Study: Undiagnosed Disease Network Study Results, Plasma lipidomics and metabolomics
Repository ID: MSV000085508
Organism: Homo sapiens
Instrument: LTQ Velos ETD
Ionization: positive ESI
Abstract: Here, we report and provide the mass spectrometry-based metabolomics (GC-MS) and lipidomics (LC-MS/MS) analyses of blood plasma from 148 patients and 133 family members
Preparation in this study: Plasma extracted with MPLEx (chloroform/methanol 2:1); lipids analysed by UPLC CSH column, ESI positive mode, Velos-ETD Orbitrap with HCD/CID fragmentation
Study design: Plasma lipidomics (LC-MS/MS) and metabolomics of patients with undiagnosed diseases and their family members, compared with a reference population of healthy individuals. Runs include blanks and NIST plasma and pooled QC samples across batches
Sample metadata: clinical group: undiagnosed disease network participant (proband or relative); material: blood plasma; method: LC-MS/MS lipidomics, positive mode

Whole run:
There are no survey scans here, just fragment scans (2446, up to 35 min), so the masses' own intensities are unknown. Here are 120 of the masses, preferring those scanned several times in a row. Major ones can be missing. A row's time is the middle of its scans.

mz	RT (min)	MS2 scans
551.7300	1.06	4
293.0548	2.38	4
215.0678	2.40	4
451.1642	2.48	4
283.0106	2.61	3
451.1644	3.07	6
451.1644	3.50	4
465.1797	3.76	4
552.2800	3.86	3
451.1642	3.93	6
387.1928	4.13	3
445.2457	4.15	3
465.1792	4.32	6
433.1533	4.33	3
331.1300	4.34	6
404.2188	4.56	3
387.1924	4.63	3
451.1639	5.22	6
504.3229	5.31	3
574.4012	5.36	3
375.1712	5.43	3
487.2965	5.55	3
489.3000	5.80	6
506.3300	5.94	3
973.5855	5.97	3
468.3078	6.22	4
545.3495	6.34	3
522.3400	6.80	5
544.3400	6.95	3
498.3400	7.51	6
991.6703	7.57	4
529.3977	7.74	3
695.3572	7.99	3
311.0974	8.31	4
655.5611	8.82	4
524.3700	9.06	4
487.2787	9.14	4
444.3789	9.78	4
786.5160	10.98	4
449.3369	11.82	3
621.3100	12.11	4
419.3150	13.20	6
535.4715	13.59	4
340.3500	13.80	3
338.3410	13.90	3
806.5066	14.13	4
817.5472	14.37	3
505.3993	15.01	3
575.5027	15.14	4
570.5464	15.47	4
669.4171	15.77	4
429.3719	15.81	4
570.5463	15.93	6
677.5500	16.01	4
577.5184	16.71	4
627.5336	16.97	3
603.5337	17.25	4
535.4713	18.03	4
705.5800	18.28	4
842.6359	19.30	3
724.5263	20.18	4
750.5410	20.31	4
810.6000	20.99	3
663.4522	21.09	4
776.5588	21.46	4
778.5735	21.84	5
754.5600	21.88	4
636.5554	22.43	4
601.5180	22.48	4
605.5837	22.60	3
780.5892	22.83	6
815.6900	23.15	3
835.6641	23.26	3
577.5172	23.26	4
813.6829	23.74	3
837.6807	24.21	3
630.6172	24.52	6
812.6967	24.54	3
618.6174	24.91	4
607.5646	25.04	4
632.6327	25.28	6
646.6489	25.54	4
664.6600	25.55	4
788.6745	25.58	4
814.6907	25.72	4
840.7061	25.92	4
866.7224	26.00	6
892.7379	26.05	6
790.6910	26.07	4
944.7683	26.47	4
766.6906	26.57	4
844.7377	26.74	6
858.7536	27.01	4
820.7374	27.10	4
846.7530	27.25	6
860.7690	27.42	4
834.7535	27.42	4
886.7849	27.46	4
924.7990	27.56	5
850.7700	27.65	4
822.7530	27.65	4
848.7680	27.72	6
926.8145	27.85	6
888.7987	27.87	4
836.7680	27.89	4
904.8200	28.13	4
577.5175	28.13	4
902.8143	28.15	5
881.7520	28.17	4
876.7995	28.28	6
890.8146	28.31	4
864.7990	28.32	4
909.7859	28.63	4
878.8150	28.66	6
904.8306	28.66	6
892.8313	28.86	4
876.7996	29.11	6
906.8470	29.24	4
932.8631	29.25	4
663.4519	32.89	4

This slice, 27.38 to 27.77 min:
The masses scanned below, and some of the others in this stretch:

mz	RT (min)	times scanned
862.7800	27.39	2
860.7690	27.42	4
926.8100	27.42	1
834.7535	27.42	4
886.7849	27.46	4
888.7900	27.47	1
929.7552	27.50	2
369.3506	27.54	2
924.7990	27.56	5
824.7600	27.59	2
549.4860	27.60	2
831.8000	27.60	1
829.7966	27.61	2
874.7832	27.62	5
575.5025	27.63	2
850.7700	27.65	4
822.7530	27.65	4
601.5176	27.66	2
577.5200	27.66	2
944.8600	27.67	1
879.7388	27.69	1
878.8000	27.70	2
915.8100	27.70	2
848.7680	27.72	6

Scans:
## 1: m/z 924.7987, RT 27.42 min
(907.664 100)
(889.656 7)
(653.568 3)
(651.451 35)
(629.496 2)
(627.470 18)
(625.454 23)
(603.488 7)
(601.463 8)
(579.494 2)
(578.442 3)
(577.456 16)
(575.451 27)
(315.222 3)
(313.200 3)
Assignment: Composition C59H106NO6+; not identified further. A better scan would help confirm this. Some main peaks are unassigned, so the spectrum may be mixed.

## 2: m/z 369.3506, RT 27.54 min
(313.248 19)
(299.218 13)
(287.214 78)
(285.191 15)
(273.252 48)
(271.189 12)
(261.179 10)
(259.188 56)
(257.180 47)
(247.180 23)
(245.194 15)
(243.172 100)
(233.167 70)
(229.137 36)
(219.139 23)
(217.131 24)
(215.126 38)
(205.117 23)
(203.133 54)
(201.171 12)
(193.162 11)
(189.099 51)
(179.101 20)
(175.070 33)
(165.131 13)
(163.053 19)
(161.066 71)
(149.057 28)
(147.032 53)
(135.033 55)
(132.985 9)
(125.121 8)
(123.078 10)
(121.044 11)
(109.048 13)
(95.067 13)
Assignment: Composition C27H45+; not identified further. A better scan would help confirm this. Some main peaks are unassigned, so the spectrum may be mixed.

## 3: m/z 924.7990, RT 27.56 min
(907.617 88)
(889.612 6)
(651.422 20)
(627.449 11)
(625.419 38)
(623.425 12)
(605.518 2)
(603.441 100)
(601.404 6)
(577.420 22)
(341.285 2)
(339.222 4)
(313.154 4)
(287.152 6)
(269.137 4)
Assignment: Tentative composition C59H106NO6+. Some main peaks are unassigned, so the spectrum may be mixed.

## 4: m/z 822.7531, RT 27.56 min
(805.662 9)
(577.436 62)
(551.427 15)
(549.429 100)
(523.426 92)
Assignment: Tentative composition C51H100NO6+. A better scan would help confirm this. Some main peaks are unassigned, so the spectrum may be mixed.

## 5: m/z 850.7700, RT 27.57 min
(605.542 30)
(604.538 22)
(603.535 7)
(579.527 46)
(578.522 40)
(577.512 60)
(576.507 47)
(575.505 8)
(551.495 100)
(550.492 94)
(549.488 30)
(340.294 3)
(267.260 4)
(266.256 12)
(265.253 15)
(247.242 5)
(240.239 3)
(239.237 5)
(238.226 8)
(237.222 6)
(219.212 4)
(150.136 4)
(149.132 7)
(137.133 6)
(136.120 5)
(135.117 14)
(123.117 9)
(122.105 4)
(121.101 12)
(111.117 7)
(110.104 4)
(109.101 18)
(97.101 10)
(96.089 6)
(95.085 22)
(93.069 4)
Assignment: Small ions: 149.132 C11H17+, 137.133 C10H17+, 135.117 C10H15+, 123.117 C9H15+, 121.101 C9H13+, 111.117 C8H15+, 109.101 C8H13+, 97.101 C7H13+, 95.085 C7H11+.

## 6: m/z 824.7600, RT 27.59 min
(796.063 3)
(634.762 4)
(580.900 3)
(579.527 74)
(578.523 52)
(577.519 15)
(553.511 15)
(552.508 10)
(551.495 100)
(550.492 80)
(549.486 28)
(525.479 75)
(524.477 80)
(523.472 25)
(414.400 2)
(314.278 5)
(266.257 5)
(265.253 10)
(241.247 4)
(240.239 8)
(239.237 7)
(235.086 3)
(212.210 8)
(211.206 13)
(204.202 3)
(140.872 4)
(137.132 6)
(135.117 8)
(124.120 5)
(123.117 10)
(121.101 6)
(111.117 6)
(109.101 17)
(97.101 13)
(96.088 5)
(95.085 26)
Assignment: Composition C51H100NO6+; not identified further. The selected precursor is its M+2 isotope peak.

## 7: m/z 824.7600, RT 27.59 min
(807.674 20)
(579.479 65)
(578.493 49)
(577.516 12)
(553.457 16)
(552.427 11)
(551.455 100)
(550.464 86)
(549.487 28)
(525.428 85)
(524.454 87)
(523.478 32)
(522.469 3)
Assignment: Tentative composition C51H100NO6+. The selected precursor is its M+2 isotope peak.

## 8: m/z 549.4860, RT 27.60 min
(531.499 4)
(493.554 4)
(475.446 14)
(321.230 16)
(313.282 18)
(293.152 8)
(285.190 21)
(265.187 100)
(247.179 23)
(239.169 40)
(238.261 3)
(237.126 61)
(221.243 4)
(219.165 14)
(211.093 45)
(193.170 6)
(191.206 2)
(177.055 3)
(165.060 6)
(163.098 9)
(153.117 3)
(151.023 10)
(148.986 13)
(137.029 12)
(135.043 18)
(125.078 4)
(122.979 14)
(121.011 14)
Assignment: Composition C35H65O4+; not identified further. A better scan would help confirm this.

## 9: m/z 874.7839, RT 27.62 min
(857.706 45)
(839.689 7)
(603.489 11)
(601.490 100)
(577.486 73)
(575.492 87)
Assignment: Tentative composition C55H104NO6+.

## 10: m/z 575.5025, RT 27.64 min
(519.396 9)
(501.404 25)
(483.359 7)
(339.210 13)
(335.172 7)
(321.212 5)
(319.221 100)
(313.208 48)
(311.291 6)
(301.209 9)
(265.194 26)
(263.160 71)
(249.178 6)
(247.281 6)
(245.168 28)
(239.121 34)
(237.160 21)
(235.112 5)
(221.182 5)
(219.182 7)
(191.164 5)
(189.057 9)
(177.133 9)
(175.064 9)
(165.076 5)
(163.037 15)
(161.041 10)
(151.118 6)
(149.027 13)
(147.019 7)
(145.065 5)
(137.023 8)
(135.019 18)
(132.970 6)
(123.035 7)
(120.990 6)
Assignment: Composition C37H67O4+; not identified further. A better scan would help confirm this. Some main peaks are unassigned, so the spectrum may be mixed.

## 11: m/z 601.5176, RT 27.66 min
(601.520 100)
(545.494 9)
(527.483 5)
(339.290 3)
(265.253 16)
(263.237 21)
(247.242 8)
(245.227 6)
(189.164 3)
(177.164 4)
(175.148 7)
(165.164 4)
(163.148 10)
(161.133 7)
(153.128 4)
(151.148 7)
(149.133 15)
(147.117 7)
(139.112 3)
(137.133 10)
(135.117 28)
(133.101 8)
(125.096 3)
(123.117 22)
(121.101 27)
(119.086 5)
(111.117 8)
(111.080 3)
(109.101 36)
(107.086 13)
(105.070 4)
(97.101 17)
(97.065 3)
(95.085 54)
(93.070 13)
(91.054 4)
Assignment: Tentative composition C39H69O4+.
Peak assignments:
- 601.520 precursor
- 545.494 C36H65O3+ (C3H4O lost)
- 527.483 C36H63O2+ (C3H6O2 lost)
- 339.290 C21H39O3+
- 265.253 C18H33O+
- 263.237 C18H31O+
- 247.242 C18H31+
- 245.227 C18H29+
- 189.164 C14H21+
- 177.164 C13H21+
- 175.148 C13H19+
- 165.164 C12H21+
- 163.148 C12H19+
- 161.133 C12H17+
- 153.128 C10H17O+
- 151.148 C11H19+
- 149.133 C11H17+
- 147.117 C11H15+
- 139.112 C9H15O+
- 137.133 C10H17+
- 135.117 C10H15+
- 133.101 C10H13+
- 125.096 C8H13O+
- 123.117 C9H15+
- 121.101 C9H13+
- 119.086 C9H11+
- 111.117 C8H15+
- 111.080 C7H11O+
- 109.101 C8H13+
- 107.086 C8H11+
- 105.070 C8H9+
- 97.101 C7H13+
- 97.065 C6H9O+
- 95.085 C7H11+
- 93.070 C7H9+
- 91.054 C7H7+

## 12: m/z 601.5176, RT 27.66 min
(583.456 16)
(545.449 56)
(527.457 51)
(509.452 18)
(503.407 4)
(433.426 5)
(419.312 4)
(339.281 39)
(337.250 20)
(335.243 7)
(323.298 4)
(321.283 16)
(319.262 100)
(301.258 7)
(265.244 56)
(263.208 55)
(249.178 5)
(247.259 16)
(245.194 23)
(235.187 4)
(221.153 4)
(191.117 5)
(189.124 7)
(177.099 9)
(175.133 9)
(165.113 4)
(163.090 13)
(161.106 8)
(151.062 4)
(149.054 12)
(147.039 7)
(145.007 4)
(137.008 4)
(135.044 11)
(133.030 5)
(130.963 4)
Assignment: Tentative composition C39H69O4+. Some main peaks are unassigned, so the spectrum may be mixed.

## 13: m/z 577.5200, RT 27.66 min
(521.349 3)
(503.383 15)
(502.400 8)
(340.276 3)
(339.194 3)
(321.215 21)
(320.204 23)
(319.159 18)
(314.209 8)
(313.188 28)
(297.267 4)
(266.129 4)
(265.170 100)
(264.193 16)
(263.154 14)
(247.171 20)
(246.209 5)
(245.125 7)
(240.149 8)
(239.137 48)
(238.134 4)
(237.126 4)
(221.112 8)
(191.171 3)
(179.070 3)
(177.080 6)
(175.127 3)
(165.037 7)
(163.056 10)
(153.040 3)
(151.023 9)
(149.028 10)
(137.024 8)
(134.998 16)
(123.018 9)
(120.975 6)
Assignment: Composition C37H69O4+; not identified further. A better scan would help confirm this. Some main peaks are unassigned, so the spectrum may be mixed.

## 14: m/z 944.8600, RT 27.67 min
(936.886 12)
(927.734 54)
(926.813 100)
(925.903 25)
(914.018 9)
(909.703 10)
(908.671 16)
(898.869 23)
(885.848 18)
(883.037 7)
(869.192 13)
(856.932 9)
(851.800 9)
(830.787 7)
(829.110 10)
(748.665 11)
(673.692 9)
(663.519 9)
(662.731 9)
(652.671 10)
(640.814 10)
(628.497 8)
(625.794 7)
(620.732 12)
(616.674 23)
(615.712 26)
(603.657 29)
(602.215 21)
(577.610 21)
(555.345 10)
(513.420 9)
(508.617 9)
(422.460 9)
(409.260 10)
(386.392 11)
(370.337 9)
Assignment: Tentative composition C60H114NO6+. A better scan would help confirm this.

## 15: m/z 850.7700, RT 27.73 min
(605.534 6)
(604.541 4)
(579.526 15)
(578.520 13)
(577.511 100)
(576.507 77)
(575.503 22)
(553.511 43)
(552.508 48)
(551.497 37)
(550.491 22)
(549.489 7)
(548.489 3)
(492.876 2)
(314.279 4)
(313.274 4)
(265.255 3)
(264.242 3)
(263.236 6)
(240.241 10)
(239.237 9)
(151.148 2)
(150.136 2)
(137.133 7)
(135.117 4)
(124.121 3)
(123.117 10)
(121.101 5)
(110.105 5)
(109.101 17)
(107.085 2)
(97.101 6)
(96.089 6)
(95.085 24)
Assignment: Small ions: 137.133 C10H17+, 123.117 C9H15+, 121.101 C9H13+, 109.101 C8H13+, 97.101 C7H13+, 95.085 C7H11+.

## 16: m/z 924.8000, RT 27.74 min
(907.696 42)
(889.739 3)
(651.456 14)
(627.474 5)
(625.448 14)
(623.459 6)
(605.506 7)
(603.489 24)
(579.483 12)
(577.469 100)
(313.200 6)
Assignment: Composition C59H106NO6+; not identified further. A better scan would help confirm this.

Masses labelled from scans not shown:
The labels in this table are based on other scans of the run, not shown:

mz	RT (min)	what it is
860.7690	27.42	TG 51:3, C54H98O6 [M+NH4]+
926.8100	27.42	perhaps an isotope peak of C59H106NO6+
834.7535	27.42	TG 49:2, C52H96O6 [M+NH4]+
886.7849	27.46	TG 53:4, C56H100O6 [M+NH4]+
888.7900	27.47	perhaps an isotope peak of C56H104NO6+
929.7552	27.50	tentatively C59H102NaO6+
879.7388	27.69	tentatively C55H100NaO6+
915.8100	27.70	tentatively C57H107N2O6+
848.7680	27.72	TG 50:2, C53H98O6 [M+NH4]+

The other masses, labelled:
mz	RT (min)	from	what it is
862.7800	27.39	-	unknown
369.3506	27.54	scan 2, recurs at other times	probably C27H45+ (the spectrum may be mixed) (perhaps background, or a peak's tail)
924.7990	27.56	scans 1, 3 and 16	probably C59H106NO6+ (the spectrum may be mixed)
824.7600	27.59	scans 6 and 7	perhaps an isotope peak of C51H100NO6+
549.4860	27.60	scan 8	probably C35H65O4+
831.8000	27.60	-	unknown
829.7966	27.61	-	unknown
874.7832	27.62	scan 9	tentatively C55H104NO6+
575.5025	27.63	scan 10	probably C37H67O4+ (the spectrum may be mixed)
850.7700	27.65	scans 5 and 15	unknown
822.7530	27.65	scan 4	tentatively C51H100NO6+ (the spectrum may be mixed)
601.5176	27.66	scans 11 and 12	tentatively C39H69O4+
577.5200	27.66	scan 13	probably C37H69O4+ (the spectrum may be mixed)
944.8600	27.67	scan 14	tentatively C60H114NO6+
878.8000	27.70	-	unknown